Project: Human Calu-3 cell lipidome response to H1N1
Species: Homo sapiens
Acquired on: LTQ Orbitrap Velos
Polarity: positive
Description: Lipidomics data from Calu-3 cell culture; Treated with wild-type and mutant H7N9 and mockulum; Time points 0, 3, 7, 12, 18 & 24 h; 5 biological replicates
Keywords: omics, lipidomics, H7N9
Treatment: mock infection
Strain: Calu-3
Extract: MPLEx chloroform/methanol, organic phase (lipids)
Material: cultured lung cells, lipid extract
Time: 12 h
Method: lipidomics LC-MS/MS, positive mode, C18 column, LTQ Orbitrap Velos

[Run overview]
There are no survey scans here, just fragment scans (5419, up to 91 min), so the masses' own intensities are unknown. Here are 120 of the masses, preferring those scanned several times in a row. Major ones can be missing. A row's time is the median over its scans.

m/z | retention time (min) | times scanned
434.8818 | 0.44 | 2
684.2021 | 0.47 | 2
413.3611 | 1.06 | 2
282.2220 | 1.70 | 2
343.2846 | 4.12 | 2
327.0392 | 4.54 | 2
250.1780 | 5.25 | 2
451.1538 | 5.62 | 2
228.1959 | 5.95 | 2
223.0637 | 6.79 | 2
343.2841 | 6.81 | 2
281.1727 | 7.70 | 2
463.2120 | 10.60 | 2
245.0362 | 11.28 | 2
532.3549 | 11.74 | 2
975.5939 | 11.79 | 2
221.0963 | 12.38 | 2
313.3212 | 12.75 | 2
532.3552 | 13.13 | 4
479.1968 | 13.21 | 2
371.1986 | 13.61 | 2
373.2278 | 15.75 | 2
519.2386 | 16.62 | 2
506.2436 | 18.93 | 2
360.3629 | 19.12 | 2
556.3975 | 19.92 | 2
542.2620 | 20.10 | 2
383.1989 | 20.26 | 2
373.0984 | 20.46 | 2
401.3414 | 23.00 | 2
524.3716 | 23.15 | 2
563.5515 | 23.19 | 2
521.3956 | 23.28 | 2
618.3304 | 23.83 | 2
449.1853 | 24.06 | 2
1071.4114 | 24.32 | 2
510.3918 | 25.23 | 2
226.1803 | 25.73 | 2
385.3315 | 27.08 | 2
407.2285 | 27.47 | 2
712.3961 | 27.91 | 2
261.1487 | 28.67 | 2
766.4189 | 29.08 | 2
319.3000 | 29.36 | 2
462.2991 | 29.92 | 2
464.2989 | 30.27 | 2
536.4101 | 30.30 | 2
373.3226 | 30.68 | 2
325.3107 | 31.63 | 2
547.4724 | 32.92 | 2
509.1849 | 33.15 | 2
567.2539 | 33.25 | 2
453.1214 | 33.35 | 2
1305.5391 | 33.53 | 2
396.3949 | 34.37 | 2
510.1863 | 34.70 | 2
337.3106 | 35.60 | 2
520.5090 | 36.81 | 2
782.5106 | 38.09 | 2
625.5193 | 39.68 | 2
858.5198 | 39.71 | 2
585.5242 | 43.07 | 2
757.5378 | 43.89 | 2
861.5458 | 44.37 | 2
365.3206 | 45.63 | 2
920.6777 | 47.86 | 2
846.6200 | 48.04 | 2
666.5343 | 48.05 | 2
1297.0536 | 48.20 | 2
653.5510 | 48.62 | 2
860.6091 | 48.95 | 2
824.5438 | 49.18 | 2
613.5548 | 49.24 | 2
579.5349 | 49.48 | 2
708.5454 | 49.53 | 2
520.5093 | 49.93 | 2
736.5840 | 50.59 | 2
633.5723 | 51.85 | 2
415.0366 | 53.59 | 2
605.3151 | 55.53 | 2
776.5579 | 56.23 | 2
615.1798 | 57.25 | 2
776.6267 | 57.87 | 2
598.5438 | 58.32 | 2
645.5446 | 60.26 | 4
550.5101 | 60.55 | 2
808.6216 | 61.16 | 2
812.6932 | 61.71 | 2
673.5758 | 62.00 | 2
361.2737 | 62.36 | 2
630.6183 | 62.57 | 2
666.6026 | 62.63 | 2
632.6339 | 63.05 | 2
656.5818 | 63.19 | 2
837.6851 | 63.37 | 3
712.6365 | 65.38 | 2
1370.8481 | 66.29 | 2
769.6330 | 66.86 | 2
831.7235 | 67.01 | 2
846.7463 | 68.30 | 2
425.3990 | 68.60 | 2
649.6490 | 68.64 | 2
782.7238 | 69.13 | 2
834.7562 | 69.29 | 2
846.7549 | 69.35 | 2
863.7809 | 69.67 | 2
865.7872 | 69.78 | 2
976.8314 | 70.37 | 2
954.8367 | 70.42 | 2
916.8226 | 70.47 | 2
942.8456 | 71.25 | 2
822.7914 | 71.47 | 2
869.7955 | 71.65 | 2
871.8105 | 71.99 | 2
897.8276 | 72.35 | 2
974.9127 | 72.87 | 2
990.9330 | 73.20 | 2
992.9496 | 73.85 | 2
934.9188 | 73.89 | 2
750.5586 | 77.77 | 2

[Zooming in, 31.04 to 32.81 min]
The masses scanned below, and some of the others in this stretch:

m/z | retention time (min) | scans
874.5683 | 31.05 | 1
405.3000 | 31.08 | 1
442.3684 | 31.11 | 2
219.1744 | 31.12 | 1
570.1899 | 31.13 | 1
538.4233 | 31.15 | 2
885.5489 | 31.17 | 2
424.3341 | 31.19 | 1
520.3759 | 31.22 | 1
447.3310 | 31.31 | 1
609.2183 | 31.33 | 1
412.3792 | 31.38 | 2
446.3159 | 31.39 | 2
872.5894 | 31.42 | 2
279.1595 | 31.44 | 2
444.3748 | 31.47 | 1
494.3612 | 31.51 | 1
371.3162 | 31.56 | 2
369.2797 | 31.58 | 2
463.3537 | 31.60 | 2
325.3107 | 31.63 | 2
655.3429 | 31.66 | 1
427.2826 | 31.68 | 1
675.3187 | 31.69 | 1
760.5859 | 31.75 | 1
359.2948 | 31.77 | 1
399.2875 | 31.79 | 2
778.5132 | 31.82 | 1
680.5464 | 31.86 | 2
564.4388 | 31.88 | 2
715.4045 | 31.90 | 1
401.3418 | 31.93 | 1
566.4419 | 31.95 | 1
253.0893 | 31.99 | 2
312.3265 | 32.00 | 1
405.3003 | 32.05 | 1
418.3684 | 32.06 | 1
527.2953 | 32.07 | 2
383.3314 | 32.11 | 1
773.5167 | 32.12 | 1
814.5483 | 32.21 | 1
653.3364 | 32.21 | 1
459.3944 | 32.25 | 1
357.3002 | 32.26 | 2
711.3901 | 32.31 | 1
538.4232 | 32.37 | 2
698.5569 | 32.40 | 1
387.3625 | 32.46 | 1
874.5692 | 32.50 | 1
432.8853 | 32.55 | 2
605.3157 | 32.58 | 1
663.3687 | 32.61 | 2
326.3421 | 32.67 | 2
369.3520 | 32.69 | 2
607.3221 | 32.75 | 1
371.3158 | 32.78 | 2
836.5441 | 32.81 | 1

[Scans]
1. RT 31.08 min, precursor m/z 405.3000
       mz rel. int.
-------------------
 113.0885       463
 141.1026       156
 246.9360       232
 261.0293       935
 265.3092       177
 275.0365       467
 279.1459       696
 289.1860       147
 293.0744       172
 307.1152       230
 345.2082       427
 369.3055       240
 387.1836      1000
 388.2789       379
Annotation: Composition C25H41O4+; not identified further. A better scan would help confirm this. Much of the strong signal is not assigned to this ion.

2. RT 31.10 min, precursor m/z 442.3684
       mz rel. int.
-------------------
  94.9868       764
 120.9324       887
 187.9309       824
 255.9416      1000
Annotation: Best ion formula, uncertain: C29H48NO2+.

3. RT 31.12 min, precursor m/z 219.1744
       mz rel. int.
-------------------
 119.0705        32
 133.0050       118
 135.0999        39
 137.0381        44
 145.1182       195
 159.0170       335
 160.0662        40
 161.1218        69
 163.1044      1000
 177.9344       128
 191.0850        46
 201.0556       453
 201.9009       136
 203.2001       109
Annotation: Best ion formula, uncertain: C15H23O+. A better scan would help confirm this. Much of the strong signal is not assigned to this ion.

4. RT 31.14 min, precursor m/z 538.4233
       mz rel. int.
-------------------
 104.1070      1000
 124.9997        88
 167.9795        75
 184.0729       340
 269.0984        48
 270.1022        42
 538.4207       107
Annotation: Composition C28H61NO6P+; not identified further. Confidence 1.00.
Annotated peaks:
- m/z 104.1070 C5H14NO+
- m/z 124.9997 C2H6O4P+
- m/z 184.0729 C5H15NO4P+
- m/z 538.4207 C28H61NO6P+ precursor

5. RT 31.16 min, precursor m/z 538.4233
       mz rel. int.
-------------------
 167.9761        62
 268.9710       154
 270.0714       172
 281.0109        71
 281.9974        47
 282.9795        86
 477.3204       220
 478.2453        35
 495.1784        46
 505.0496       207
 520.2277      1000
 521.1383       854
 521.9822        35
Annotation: Composition C28H61NO6P+; not identified further. A better scan would help confirm this. Much of the strong signal is not assigned to this ion.

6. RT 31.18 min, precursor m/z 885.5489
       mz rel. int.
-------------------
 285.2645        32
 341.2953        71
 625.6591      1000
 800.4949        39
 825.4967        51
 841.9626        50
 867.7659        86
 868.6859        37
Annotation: Composition C47H82O13P+; not identified further. A better scan would help confirm this. Much of the strong signal is not assigned to this ion.

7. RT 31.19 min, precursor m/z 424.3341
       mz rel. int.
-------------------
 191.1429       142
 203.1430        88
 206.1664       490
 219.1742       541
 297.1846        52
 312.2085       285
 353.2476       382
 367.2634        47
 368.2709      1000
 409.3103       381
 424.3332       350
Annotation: Losses from the precursor: C4H8 to 368.2709. Formula candidates: C25H47NO2P+ 0.17; C27H42N3O+ 0.17.

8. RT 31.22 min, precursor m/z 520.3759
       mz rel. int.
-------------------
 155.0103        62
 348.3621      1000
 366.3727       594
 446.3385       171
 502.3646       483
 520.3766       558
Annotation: Probably LPC O-19:2, C27H54NO6P, as [M+H]+. Confidence 0.81.
Annotated peaks:
- m/z 155.0103 C3H8O5P+
- m/z 348.3621 C24H46N+ loss of C3H9O6P
- m/z 366.3727 C24H48NO+ loss of C3H7O5P
- m/z 446.3385 C24H49NO4P+ loss of C3H6O2
- m/z 502.3646 C27H53NO5P+ loss of H2O
- m/z 520.3766 C27H55NO6P+ precursor

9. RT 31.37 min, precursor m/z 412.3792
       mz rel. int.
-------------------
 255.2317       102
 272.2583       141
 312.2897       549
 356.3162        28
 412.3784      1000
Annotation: Likely formula C25H49NO3 ([M+H]+, ion C25H50NO3+). Confidence 0.88. Class: Fatty Acyls.
Annotated peaks:
- m/z 255.2317 C16H31O2+ loss of C9H19NO
- m/z 272.2583 C16H34NO2+ loss of C9H16O
- m/z 312.2897 C19H38NO2+ loss of C6H12O
- m/z 356.3162 C21H42NO3+ loss of C4H8
- m/z 412.3784 C25H50NO3+ precursor
Candidates for C25H49NO3 [M+H]+, with the chance of each:
- CCCCCCCCCCCCCC(=O)OCCN1C(C)(C)CC(O)CC1(C)C (in silico), p=0.18
- not listed, p=0.82

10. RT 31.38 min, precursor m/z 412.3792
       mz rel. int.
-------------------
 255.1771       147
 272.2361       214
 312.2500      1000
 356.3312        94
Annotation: Best ion formula, uncertain: C25H50NO3+. A better scan would help confirm this. Much of the strong signal is not assigned to this ion.

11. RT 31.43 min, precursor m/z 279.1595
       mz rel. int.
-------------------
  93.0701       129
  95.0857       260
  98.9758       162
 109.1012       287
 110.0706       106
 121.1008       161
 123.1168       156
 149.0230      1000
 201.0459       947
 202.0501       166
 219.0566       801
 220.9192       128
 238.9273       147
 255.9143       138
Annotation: Composition C16H23O4+; not identified further. A better scan would help confirm this.

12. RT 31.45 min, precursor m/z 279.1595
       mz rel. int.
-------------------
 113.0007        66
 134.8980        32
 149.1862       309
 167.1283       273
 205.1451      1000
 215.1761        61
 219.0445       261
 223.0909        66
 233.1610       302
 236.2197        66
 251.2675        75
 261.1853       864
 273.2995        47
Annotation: Composition C16H23O4+; not identified further. A better scan would help confirm this.

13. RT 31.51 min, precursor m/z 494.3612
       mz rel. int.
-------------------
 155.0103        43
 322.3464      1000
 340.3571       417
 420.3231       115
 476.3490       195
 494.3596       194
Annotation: [M+H]+ of LPE O-20:1, C25H52NO6P. Confidence 0.91.
Annotated peaks:
- m/z 155.0103 C3H8O5P+
- m/z 322.3464 C22H44N+ loss of C3H9O6P
- m/z 340.3571 C22H46NO+ loss of C3H7O5P
- m/z 420.3231 C22H47NO4P+ loss of C3H6O2
- m/z 476.3490 C25H51NO5P+ loss of H2O
- m/z 494.3596 C25H53NO6P+ precursor

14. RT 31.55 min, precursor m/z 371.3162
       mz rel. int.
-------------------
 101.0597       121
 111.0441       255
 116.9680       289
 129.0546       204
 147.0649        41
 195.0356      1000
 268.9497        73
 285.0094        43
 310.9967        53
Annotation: Composition C22H43O4+; not identified further. Much of the strong signal is not assigned to this ion.

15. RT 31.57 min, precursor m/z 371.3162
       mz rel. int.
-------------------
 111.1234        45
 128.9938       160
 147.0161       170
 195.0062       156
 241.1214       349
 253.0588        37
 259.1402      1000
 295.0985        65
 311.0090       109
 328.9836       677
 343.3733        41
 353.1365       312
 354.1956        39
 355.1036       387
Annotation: Composition C22H43O4+; not identified further. A better scan would help confirm this. Much of the strong signal is not assigned to this ion.

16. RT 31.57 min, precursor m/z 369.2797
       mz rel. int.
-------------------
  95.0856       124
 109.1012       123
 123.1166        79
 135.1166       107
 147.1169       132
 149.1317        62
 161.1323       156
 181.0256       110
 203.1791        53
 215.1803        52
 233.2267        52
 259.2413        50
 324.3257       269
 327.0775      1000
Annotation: Fragments with one fitting formula: 161.1323 C12H17+, 149.1317 C11H17+, 147.1169 C11H15+, 135.1166 C10H15+, 123.1166 C9H15+, 109.1012 C8H13+, 95.0856 C7H11+.

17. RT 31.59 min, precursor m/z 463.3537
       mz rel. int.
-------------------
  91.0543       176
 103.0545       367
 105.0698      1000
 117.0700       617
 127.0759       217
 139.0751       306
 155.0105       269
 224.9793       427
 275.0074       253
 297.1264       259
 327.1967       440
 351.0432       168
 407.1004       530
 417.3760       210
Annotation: Best ion formula, uncertain: C27H47N2O4+. A better scan would help confirm this.

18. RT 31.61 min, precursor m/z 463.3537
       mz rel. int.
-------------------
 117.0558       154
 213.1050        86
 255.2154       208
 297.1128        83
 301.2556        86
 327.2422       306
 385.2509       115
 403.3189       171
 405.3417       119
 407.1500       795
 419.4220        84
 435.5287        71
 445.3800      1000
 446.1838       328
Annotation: Best ion formula, uncertain: C27H47N2O4+. A better scan would help confirm this. Much of the strong signal is not assigned to this ion.

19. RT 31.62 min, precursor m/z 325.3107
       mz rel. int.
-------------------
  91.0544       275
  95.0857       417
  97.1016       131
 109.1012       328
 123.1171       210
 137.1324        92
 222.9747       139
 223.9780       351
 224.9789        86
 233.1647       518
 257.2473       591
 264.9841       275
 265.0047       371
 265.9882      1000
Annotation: Losses from the precursor: C5H8 to 257.2473. Fragments with one fitting formula: 137.1324 C10H17+, 123.1171 C9H15+, 109.1012 C8H13+, 97.1016 C7H13+, 95.0857 C7H11+, 91.0544 C7H7+. Commonly read as 91.0544 (benzyl or tropylium), though other structures fit.

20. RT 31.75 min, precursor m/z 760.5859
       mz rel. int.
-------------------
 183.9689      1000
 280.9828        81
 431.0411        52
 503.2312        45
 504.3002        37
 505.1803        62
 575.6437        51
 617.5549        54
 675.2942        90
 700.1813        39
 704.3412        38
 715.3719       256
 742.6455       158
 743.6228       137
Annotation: Composition C42H83NO8P+; not identified further. A better scan would help confirm this. Much of the strong signal is not assigned to this ion.

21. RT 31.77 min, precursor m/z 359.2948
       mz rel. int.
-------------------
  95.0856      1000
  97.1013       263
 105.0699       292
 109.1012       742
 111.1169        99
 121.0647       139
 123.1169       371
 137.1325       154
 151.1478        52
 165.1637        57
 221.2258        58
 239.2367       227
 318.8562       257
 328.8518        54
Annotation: Composition C24H39O2+; not identified further. Confidence 0.99.
Annotated peaks:
- m/z 95.0856 C7H11+
- m/z 97.1013 C7H13+
- m/z 105.0699 C8H9+
- m/z 109.1012 C8H13+
- m/z 111.1169 C8H15+
- m/z 121.0647 C8H9O+
- m/z 123.1169 C9H15+
- m/z 137.1325 C10H17+
- m/z 151.1478 C11H19+
- m/z 165.1637 C12H21+ loss of C12H18O2
- m/z 221.2258 C16H29+ loss of C8H10O2
- m/z 239.2367 C16H31O+ loss of C8H8O
Candidates, with the chance of each:
- 1-Phenyloctadecane-1,3-dione, CCCCCCCCCCCCCCCC(=O)CC(=O)c1ccccc1 as [M+H]+, p=0.13
- [(2R)-2-hydroxy-2-phenylethyl] hexadecanoate, CCCCCCCCCCCCCCCC(=O)OCC(O)c1ccccc1 as [M+H-H2O]+, p=0.04
- (4-ethenylphenyl) hexadecanoate, C=Cc1ccc(OC(=O)CCCCCCCCCCCCCCC)cc1 as [M+H]+, p=0.03
- [(Z)-2-phenylethenyl] hexadecanoate, CCCCCCCCCCCCCCCC(=O)OC=Cc1ccccc1 as [M+H]+ (in silico), p=0.03
- not listed, p=0.77

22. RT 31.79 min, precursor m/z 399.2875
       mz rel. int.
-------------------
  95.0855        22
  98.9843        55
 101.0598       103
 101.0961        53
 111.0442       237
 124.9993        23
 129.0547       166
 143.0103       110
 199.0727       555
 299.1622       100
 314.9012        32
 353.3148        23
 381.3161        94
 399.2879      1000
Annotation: Fragments with one fitting formula: 129.0547 C6H9O3+, 111.0442 C6H7O2+, 101.0961 C6H13O+, 101.0598 C5H9O2+. Formula candidates: C24H40NaO3+ 0.36.

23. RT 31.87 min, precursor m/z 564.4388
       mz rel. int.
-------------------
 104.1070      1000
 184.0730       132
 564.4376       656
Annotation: Likely formula C30H62NO6P ([M+H]+, ion C30H63NO6P+). Confidence 0.93.
Annotated peaks:
- m/z 104.1070 C5H14NO+
- m/z 184.0730 C5H15NO4P+
- m/z 564.4376 C30H63NO6P+ precursor

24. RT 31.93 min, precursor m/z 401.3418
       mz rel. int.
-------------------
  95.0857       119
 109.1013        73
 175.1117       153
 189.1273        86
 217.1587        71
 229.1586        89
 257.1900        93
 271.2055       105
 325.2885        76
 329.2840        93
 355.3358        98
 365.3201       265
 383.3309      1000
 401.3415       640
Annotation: Composition C27H45O2+; not identified further. Confidence 1.00.
Annotated peaks:
- m/z 95.0857 C7H11+
- m/z 109.1013 C8H13+
- m/z 175.1117 C12H15O+
- m/z 189.1273 C13H17O+
- m/z 217.1587 C15H21O+ loss of C12H24O
- m/z 229.1586 C16H21O+ loss of C11H24O
- m/z 257.1900 C18H25O+ loss of C9H20O
- m/z 271.2055 C19H27O+ loss of C8H18O
- m/z 325.2885 C24H37+ loss of C3H8O2
- m/z 329.2840 C23H37O+ loss of C4H8O
- m/z 355.3358 C26H43+ loss of CH2O2
- m/z 365.3201 C27H41+ loss of 2 H2O
- m/z 383.3309 C27H43O+ loss of H2O
- m/z 401.3415 C27H45O2+ precursor

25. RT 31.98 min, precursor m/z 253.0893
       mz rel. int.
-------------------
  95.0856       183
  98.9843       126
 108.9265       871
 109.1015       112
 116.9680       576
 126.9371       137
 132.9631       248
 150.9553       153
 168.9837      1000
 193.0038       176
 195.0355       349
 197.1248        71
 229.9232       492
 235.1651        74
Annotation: Fragments with one fitting formula: 109.1015 C8H13+, 95.0856 C7H11+.

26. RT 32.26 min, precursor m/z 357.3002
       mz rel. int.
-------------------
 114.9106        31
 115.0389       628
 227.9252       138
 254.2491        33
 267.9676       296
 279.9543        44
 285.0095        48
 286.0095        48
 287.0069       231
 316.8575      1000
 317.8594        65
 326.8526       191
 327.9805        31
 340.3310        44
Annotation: Best ion formula, uncertain: C21H41O4+. Much of the strong signal is not assigned to this ion.

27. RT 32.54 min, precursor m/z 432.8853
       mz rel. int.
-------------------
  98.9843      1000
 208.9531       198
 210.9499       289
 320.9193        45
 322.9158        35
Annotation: Likely inorganic or metal-containing ion. Confidence 0.80.

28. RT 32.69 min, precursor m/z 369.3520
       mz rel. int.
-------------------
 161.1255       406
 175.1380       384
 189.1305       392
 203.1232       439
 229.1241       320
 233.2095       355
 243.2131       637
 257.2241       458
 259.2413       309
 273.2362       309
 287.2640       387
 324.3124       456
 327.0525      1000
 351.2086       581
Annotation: Composition C27H45+; not identified further. A better scan would help confirm this. Much of the strong signal is not assigned to this ion.

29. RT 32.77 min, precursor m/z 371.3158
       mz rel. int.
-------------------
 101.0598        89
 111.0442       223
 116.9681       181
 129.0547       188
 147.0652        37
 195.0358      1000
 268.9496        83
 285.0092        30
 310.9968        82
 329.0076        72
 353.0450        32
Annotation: Composition C22H43O4+; not identified further. Much of the strong signal is not assigned to this ion.

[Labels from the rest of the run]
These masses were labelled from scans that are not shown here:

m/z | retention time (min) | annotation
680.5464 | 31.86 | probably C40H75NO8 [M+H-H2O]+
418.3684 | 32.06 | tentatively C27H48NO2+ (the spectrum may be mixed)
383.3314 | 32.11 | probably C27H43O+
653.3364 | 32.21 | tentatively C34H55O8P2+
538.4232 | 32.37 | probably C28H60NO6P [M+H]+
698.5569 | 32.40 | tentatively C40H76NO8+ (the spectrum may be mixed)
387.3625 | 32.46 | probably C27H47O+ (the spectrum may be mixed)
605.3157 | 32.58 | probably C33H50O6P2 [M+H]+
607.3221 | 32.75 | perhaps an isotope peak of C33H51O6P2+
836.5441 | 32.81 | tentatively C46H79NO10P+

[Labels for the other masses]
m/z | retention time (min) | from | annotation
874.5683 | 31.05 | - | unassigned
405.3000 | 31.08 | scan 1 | probably C25H41O4+ (the spectrum may be mixed)
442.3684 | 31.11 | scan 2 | tentatively C29H48NO2+
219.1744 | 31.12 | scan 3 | tentatively C15H23O+ (the spectrum may be mixed)
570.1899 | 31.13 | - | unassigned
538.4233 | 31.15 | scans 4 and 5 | C28H61NO6P+
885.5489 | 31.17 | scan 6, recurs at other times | probably C47H82O13P+ (the spectrum may be mixed) (perhaps background, or a peak's tail)
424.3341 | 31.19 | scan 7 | unassigned
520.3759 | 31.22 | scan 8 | likely LPC O-19:2, C27H54NO6P [M+H]+
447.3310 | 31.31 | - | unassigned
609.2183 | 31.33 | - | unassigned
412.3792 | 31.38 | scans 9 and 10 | probably C25H49NO3 [M+H]+
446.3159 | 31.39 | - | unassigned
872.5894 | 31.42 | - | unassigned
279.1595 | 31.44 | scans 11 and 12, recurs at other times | probably C16H23O4+ (perhaps background, or a peak's tail)
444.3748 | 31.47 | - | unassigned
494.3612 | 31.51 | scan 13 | LPE O-20:1, C25H52NO6P [M+H]+
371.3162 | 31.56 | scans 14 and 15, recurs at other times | probably C22H43O4+ (the spectrum may be mixed) (perhaps background, or a peak's tail)
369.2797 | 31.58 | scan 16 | unassigned
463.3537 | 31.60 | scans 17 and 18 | tentatively C27H47N2O4+
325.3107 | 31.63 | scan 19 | unassigned
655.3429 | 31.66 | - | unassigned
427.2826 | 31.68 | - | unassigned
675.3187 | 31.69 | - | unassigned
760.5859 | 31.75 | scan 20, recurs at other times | probably C42H83NO8P+ (the spectrum may be mixed) (perhaps background, or a peak's tail)
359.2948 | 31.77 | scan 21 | C24H39O2+
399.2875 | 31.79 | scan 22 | unassigned
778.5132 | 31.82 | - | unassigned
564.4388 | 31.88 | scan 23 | probably C30H62NO6P [M+H]+
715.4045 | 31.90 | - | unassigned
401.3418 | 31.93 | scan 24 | C27H45O2+
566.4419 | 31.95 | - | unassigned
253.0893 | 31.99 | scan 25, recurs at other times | unassigned (perhaps background, or a peak's tail)
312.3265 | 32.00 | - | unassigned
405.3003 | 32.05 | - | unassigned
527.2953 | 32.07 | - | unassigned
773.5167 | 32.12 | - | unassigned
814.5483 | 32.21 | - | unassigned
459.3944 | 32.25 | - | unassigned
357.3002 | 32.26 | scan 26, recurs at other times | tentatively C21H41O4+ (the spectrum may be mixed) (perhaps background, or a peak's tail)
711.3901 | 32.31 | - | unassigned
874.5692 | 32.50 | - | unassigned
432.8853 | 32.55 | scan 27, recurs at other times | probably an inorganic or metal-containing ion (perhaps background, or a peak's tail)
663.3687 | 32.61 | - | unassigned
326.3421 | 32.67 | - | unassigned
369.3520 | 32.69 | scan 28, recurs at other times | probably C27H45+ (the spectrum may be mixed) (perhaps background, or a peak's tail)
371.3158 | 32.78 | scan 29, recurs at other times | probably C22H43O4+ (the spectrum may be mixed) (perhaps background, or a peak's tail)